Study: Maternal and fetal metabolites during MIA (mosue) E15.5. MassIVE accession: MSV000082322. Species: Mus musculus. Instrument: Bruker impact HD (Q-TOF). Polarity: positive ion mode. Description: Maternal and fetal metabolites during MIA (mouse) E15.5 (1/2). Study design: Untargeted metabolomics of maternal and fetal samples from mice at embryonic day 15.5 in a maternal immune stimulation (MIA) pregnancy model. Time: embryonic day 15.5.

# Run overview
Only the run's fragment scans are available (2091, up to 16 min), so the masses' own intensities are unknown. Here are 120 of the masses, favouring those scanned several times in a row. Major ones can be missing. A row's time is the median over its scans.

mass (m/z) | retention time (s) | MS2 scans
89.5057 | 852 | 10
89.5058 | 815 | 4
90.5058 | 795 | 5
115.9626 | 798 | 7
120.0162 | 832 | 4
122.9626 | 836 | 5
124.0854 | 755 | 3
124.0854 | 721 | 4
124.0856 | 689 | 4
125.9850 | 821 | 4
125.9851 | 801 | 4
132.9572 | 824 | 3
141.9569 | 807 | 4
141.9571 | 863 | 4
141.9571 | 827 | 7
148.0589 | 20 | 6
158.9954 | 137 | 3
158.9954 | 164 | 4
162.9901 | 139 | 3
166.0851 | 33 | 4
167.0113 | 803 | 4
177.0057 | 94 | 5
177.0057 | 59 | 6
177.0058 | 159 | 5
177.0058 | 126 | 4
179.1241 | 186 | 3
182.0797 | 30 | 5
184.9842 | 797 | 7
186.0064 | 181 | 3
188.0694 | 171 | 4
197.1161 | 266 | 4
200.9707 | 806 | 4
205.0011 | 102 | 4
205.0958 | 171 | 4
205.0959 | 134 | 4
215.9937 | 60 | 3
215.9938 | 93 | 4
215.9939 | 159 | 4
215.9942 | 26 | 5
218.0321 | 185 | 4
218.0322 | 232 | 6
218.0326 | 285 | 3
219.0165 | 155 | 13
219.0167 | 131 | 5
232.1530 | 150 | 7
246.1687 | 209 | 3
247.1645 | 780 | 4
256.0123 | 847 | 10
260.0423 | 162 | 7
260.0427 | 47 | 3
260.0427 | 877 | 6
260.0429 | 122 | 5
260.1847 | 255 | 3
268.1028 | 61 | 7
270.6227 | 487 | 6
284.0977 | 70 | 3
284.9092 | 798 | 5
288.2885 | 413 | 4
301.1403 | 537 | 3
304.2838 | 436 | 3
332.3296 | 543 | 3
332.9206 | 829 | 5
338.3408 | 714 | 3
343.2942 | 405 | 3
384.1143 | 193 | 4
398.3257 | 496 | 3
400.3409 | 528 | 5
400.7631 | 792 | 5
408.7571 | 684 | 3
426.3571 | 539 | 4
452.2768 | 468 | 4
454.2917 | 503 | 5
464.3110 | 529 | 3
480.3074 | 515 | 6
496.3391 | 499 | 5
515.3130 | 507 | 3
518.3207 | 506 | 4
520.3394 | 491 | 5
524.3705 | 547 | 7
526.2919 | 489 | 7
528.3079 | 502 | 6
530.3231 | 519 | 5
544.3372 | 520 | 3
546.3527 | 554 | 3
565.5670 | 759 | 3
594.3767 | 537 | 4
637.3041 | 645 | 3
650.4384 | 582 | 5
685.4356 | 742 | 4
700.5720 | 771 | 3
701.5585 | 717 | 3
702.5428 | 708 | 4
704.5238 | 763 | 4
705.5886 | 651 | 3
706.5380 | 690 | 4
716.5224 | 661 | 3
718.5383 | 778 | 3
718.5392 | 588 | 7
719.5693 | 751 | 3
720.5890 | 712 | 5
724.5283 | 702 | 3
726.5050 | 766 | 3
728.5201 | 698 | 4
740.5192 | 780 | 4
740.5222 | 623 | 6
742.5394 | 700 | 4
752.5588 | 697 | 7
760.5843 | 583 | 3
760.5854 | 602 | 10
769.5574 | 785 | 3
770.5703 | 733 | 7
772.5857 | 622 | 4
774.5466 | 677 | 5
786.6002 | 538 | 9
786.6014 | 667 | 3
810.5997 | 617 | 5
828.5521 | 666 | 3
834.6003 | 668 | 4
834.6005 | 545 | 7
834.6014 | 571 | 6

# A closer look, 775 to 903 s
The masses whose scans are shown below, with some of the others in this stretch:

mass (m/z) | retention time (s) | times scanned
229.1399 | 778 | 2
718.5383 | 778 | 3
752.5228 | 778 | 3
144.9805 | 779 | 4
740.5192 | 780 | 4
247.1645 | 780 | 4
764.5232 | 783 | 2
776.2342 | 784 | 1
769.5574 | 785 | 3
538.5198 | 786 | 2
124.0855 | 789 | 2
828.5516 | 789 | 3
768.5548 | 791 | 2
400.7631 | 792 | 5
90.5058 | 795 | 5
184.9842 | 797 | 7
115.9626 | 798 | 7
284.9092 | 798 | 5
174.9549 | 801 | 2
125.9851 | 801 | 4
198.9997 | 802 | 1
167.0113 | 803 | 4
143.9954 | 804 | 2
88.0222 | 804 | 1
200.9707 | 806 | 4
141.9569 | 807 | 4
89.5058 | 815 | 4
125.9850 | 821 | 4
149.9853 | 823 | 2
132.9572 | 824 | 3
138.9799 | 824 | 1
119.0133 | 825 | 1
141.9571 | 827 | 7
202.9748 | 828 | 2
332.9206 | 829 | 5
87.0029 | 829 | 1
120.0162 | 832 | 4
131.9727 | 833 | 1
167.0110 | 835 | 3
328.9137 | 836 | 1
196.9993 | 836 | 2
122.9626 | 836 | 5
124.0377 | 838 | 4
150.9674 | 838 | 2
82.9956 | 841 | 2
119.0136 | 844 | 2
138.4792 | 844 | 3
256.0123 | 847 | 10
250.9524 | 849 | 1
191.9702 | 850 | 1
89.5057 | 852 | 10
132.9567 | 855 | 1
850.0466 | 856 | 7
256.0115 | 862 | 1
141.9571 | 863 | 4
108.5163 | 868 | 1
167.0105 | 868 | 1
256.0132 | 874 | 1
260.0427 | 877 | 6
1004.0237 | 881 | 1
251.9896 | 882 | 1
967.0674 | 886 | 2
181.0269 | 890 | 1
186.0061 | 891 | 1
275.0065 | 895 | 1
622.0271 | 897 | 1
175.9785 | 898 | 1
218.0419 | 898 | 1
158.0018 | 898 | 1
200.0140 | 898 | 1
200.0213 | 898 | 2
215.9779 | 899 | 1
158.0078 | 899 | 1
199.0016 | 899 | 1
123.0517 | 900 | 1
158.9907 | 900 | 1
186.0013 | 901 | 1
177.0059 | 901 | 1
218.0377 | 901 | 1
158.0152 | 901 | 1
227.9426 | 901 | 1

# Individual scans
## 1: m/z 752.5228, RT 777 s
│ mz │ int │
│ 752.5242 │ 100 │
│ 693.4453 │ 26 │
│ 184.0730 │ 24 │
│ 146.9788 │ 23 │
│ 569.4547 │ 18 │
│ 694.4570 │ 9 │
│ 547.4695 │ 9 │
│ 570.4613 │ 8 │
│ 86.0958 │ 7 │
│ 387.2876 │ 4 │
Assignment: Likely the lipid PC 34:5 (C42H74NO8P, [M+H]+). This scan alone may not settle the call. Confidence 0.78.
Peaks: 86.0958 = C5H12N+; 387.2876 = C25H39O3+; 547.4695 = C35H63O4+; 693.4453 = C39H66O8P+; 752.5242 = precursor

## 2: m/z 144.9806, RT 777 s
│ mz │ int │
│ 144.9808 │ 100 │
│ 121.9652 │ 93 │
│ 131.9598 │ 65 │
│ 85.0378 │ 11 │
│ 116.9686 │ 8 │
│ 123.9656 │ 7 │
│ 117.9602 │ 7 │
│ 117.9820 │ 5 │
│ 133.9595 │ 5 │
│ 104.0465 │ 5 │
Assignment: Likely inorganic or metal-containing ion. This scan alone may not settle the call. Confidence 0.78.

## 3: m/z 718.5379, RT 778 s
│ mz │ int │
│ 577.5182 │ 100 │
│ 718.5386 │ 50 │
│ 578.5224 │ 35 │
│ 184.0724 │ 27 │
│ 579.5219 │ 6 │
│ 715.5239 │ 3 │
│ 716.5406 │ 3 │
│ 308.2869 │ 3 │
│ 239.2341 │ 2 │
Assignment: Composition C39H77NO8P+; not identified further. Confidence 1.00. Likely class: Glycerophospholipids.
Peaks: 184.0724 = C5H15NO4P+; 577.5182 = C37H69O4+; 718.5386 = precursor

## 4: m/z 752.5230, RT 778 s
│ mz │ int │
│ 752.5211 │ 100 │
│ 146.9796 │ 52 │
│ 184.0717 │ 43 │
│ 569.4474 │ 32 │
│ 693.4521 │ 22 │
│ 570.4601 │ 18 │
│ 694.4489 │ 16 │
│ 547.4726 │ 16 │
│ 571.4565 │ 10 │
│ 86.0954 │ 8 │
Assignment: Best ion formula, uncertain: C42H75NO8P+. Confidence 0.50.
Peaks: 86.0954 = C5H12N+; 184.0717 = C5H15NO4P+; 752.5211 = precursor

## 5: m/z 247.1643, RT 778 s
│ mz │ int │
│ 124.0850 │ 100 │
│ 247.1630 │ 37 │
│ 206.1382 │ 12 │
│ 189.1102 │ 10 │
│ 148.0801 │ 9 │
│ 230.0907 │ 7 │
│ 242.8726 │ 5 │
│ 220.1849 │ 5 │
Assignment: Best ion formula, uncertain: C12H19N6+. This scan alone may not settle the call. Confidence 0.81.
Peaks: 124.0850 = C6H10N3+; 206.1382 = C10H16N5+; 247.1630 = precursor

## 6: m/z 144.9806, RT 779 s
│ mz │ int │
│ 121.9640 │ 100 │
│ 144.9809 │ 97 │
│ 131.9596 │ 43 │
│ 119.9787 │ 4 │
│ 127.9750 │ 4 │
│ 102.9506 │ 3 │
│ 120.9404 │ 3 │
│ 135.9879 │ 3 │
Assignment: Likely inorganic or metal-containing ion. This scan alone may not settle the call. Confidence 0.77.

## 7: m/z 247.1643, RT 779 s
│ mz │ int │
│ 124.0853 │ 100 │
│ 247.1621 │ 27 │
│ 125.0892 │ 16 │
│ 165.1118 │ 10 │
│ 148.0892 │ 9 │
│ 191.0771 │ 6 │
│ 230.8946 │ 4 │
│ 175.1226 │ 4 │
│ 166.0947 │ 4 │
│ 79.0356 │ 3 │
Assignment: Best ion formula, uncertain: C12H19N6+. Confidence 0.74.
Peaks: 124.0853 = C6H10N3+; 165.1118 = C8H13N4+; 247.1621 = precursor

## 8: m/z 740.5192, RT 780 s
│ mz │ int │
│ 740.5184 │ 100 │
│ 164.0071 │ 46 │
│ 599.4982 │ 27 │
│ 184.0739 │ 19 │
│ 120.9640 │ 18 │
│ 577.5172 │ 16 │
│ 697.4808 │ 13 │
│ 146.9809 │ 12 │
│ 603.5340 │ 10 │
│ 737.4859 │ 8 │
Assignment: Best ion formula, uncertain: C39H76NNaO8P+. Confidence 0.81. Likely class: Glycerophospholipids.
Peaks: 146.9809 = C2H5NaO4P+; 164.0071 = C2H8NNaO4P+; 599.4982 = C37H68NaO4+; 740.5184 = precursor

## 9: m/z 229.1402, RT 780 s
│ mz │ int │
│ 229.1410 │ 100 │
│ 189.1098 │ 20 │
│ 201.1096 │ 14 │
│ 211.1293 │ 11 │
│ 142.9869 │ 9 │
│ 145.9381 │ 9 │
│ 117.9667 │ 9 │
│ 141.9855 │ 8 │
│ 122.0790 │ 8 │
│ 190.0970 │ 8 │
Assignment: Losses from the precursor: H2O to 211.1293.

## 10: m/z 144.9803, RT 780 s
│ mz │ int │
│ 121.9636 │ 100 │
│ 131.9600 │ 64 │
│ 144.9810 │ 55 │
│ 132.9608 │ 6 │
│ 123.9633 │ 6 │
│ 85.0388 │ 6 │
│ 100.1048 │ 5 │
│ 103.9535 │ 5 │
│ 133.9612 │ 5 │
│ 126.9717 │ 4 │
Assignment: Likely inorganic or metal-containing ion. Confidence 0.80.

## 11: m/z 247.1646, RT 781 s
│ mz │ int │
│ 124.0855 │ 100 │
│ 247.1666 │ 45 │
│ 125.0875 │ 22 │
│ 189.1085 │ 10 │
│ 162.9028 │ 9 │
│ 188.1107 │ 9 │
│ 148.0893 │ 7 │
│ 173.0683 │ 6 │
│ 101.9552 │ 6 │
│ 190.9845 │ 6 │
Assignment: Best ion formula, uncertain: C12H19N6+. This scan alone may not settle the call. Confidence 0.86.
Peaks: 124.0855 = C6H10N3+; 247.1666 = precursor

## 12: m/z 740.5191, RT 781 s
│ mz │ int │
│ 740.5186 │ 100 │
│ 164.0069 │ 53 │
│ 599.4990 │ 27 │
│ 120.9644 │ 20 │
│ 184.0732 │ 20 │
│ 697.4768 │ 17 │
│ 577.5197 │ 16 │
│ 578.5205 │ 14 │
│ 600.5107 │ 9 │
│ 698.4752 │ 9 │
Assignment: Best ion formula, uncertain: C39H76NNaO8P+. Confidence 0.81. Likely class: Glycerophospholipids.
Peaks: 164.0069 = C2H8NNaO4P+; 577.5197 = C37H69O4+; 599.4990 = C37H68NaO4+; 697.4768 = C37H71NaO8P+; 740.5186 = precursor

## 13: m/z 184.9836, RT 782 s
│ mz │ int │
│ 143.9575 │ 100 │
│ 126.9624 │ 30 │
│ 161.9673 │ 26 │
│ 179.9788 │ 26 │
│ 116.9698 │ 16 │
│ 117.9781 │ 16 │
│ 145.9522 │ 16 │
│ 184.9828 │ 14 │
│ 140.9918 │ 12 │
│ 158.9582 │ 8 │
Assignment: Likely inorganic or metal-containing ion. Confidence 0.80.

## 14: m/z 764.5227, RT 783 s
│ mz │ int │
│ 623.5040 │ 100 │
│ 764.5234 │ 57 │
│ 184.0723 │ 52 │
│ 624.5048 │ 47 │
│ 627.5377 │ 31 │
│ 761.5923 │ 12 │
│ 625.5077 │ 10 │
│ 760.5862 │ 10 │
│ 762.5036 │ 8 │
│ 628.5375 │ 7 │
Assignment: Composition C43H75NO8P+; not identified further. Confidence 0.99. Likely class: Glycerophospholipids.
Peaks: 184.0723 = C5H15NO4P+; 623.5040 = C41H67O4+; 764.5234 = precursor

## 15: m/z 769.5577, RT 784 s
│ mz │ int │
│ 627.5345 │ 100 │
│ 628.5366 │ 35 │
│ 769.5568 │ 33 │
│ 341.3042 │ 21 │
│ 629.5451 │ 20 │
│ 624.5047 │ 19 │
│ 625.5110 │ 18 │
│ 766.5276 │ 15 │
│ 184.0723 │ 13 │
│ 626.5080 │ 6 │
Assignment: Best ion formula, uncertain: C43H79NO8P+. The selected precursor is its M+1 isotope peak. Confidence 0.68.

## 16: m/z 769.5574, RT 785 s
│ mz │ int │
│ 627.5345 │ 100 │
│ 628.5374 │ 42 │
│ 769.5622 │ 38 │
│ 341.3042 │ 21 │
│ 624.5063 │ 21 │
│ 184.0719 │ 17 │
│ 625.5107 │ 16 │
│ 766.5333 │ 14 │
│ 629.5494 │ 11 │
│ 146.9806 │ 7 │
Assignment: Best ion formula, uncertain: C43H79NO8P+. The selected precursor is its M+1 isotope peak. Confidence 0.62.

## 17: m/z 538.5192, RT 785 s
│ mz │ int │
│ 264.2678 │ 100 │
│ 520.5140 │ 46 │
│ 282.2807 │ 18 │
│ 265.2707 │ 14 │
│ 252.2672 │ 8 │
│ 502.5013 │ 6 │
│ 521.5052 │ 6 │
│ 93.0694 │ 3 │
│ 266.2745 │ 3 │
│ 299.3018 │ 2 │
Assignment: Cer 18:1;O2/16:0, C34H67NO3, [M+H]+ (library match). Compound class: ceramide.
Peaks: 252.2672 = C17H34N+; 264.2678 = C18H34N+

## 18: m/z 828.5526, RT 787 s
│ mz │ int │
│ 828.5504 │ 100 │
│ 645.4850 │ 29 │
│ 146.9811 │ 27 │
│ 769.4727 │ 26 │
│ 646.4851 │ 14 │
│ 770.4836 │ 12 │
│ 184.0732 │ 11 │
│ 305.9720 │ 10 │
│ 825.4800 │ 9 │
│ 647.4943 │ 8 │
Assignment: Best ion formula, uncertain: C46H80NNaO8P+. Confidence 0.58.
Peaks: 146.9811 = C2H5NaO4P+; 646.4851 = C37H70NNaO4P+; 769.4727 = C43H71NaO8P+; 828.5504 = precursor

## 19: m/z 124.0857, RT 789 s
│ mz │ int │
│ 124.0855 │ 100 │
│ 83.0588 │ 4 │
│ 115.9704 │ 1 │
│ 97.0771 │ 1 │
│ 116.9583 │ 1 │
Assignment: Best ion formula, uncertain: C6H10N3+. Confidence 0.51.
Peaks: 83.0588 = C4H7N2+; 124.0855 = precursor

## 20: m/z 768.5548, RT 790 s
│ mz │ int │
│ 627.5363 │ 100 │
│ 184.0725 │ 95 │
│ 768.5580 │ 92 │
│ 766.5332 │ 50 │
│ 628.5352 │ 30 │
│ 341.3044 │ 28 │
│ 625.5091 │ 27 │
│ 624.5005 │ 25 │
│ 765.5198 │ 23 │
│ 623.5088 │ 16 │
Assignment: Losses from the precursor: C2H8NO4P to 627.5363.

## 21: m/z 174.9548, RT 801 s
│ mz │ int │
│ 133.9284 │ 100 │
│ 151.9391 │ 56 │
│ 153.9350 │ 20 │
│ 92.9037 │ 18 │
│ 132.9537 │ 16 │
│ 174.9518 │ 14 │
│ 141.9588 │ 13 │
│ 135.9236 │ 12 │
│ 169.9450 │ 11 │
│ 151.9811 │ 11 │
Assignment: Likely inorganic or metal-containing ion. This scan alone may not settle the call. Confidence 0.73.

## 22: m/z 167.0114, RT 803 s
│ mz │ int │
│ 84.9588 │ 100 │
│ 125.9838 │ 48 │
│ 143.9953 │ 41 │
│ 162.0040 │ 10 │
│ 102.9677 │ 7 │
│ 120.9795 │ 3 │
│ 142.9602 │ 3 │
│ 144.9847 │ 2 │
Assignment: Likely inorganic or metal-containing ion. Confidence 0.80.

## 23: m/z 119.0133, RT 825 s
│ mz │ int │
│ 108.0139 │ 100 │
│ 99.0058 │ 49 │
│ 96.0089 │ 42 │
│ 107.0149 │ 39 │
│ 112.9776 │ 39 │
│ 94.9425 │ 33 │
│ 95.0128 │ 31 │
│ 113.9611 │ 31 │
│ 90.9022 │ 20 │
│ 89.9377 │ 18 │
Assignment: Losses from the precursor: HF to 99.0058.

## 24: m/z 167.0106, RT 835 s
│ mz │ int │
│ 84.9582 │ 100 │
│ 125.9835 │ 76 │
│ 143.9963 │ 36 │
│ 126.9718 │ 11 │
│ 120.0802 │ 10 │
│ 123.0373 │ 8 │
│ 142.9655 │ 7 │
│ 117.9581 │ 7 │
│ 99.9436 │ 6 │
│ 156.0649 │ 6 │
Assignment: Likely inorganic or metal-containing ion. Confidence 0.80.

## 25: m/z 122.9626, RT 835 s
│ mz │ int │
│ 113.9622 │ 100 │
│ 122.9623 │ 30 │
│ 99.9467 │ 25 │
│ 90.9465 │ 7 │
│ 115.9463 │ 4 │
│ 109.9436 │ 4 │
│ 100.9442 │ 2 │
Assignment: Likely inorganic or metal-containing ion. Confidence 0.80.

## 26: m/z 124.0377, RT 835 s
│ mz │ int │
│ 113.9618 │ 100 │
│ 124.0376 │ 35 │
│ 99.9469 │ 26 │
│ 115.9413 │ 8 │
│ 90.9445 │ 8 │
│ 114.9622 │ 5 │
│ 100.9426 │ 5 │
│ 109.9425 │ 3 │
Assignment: Likely inorganic or metal-containing ion. Confidence 0.80.

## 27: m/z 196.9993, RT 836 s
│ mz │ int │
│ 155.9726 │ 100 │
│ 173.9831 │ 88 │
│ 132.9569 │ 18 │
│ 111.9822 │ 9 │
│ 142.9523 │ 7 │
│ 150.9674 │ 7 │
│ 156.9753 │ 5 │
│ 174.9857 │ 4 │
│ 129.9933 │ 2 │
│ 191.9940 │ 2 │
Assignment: Likely inorganic or metal-containing ion. Confidence 0.80.

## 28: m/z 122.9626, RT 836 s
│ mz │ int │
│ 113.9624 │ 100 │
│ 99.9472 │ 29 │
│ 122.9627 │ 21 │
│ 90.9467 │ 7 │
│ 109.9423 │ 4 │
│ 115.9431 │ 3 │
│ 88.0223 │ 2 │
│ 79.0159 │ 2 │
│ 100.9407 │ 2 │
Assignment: Likely inorganic or metal-containing ion. Confidence 0.80.

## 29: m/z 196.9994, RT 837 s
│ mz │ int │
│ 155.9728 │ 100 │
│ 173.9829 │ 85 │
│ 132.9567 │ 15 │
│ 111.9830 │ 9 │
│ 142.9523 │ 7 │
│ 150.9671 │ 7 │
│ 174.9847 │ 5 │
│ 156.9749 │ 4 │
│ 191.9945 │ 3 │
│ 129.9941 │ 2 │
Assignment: Likely inorganic or metal-containing ion. Confidence 0.80.

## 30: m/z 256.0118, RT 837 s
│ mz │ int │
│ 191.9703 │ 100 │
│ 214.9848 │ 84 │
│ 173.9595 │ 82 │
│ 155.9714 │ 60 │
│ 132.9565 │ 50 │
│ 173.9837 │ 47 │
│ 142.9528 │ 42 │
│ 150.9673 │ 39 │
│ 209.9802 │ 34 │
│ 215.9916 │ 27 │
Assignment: Likely inorganic or metal-containing ion. Confidence 0.80.

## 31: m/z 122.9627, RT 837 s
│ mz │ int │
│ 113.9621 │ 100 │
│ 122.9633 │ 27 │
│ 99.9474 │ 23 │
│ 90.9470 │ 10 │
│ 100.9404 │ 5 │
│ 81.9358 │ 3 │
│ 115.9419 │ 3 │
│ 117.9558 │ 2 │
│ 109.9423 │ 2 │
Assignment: Likely inorganic or metal-containing ion. Confidence 0.80.

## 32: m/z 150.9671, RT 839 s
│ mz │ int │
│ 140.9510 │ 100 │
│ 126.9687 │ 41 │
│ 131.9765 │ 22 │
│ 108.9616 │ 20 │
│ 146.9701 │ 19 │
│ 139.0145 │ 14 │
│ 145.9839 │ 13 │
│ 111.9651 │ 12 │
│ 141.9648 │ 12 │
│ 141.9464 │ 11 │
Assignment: Likely inorganic or metal-containing ion. This scan alone may not settle the call. Confidence 0.73.

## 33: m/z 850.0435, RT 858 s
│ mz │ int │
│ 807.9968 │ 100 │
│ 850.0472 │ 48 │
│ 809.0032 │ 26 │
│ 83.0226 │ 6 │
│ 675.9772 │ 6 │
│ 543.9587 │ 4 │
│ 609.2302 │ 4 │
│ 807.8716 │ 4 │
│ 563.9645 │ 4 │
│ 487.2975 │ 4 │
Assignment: Losses from the precursor: C3H6 to 807.9968.

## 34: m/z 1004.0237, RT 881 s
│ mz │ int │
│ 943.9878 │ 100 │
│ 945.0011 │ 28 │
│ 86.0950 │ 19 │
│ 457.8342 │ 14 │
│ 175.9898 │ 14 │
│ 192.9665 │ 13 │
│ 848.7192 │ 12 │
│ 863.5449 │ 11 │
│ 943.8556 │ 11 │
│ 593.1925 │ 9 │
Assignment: Unknown.

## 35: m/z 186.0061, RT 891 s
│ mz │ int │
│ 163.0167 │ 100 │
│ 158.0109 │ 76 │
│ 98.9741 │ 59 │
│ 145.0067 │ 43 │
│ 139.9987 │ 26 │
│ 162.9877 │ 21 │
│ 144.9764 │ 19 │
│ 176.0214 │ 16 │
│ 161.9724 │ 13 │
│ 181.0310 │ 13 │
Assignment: Losses from the precursor: CO to 158.0109.

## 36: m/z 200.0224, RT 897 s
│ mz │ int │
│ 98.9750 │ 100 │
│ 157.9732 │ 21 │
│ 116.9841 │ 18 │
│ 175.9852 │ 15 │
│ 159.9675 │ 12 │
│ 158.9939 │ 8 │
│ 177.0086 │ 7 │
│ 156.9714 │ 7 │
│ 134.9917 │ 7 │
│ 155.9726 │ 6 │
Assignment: Likely inorganic or metal-containing ion. Confidence 0.80.

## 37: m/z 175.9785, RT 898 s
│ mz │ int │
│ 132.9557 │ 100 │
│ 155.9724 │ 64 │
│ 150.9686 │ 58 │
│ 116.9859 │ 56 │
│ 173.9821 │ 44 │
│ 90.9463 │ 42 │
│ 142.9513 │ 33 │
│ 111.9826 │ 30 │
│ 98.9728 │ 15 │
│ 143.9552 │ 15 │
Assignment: Losses from the precursor: HF to 155.9724.

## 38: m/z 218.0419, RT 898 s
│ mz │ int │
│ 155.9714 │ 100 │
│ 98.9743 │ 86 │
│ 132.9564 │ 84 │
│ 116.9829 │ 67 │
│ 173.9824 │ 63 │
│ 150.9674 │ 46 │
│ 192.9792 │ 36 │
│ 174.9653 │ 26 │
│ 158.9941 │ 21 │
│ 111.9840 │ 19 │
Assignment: Likely inorganic or metal-containing ion. Confidence 0.80.

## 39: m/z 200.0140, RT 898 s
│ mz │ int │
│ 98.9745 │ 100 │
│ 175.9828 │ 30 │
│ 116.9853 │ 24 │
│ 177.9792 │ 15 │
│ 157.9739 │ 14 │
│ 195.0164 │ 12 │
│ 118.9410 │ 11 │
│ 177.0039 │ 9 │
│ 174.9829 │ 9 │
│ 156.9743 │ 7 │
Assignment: Likely inorganic or metal-containing ion. Confidence 0.80.

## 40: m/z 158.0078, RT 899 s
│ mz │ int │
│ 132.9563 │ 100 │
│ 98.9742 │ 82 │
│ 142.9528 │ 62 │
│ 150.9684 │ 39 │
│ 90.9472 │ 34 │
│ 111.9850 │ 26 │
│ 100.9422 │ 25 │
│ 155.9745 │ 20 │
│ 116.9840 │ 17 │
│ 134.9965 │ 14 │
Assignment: Likely inorganic or metal-containing ion. Confidence 0.80.

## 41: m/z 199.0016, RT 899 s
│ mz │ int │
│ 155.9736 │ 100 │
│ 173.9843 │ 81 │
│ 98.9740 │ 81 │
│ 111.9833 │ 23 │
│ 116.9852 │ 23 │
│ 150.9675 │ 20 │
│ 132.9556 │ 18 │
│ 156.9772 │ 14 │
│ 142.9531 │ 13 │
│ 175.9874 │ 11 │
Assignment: Likely inorganic or metal-containing ion. Confidence 0.80.

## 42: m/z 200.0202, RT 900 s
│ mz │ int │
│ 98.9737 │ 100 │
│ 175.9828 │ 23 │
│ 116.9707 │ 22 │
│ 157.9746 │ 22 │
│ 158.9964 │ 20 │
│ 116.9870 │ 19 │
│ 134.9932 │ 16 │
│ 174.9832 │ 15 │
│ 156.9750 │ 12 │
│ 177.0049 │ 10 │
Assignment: Likely inorganic or metal-containing ion. Confidence 0.80.

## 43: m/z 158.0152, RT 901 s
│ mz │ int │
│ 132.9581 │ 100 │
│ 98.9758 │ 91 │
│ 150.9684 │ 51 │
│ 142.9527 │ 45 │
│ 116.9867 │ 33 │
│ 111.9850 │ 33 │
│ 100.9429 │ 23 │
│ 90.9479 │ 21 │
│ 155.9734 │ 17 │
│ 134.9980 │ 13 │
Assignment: Likely inorganic or metal-containing ion. Confidence 0.80.

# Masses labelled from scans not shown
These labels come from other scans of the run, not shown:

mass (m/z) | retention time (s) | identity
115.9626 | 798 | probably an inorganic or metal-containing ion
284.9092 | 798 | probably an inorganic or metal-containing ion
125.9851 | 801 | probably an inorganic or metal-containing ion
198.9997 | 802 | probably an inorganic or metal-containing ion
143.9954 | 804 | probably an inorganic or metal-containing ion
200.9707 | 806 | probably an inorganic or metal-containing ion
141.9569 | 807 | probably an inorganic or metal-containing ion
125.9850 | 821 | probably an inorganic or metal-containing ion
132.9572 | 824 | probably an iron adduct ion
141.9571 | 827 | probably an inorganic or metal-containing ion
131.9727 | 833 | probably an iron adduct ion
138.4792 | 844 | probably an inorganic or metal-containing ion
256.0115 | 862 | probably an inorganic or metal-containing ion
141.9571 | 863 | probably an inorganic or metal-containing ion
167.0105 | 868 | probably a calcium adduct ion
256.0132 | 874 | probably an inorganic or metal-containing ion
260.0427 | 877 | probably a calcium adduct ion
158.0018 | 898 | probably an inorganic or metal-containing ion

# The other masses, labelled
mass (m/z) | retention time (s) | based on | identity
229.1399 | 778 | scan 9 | no label
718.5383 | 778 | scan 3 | C39H77NO8P+
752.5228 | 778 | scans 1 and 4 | likely PC 34:5, C42H74NO8P [M+H]+
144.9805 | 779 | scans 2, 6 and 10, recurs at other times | probably an inorganic or metal-containing ion (perhaps background, or a peak's tail)
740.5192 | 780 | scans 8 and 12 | tentatively C39H76NNaO8P+
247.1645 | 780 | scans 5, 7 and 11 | tentatively C12H19N6+
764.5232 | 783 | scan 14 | C43H75NO8P+
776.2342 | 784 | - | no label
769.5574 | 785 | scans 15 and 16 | perhaps an isotope peak of C43H79NO8P+
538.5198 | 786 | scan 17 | putatively Cer 18:1;O2/16:0, C34H67NO3 [M+H]+
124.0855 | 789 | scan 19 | tentatively C6H10N3+
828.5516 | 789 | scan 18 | tentatively C46H80NNaO8P+
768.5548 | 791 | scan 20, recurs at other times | no label (perhaps background, or a peak's tail)
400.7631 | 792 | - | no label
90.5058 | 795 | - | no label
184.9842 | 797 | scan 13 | probably an inorganic or metal-containing ion
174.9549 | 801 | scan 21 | probably an inorganic or metal-containing ion
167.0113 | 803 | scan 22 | probably an inorganic or metal-containing ion
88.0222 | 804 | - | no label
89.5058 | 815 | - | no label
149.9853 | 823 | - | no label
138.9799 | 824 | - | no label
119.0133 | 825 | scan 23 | no label
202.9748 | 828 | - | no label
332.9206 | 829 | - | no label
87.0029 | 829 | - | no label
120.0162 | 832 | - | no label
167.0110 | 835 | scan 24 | probably an inorganic or metal-containing ion
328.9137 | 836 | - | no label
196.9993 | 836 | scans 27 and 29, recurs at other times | probably an inorganic or metal-containing ion (perhaps background, or a peak's tail)
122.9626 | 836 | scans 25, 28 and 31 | probably an inorganic or metal-containing ion
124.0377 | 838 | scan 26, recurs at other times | probably an inorganic or metal-containing ion (perhaps background, or a peak's tail)
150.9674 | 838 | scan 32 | probably an inorganic or metal-containing ion
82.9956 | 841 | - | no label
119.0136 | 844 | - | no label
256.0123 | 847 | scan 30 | probably an inorganic or metal-containing ion
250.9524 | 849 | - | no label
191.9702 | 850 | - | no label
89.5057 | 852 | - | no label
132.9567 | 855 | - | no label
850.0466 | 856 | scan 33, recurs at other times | no label (perhaps background, or a peak's tail)
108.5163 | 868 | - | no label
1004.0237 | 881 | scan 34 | no label
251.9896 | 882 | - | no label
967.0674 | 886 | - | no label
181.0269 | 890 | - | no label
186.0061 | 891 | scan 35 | no label
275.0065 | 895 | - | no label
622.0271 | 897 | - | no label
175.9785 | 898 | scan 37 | no label
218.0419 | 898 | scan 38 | probably an inorganic or metal-containing ion
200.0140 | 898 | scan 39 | probably an inorganic or metal-containing ion
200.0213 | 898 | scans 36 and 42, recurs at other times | probably an inorganic or metal-containing ion (perhaps background, or a peak's tail)
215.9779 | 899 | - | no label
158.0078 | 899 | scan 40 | probably an inorganic or metal-containing ion
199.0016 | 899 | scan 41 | probably an inorganic or metal-containing ion
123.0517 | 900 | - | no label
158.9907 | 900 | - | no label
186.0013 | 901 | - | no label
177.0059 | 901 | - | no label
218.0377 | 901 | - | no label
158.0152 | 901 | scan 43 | probably an inorganic or metal-containing ion
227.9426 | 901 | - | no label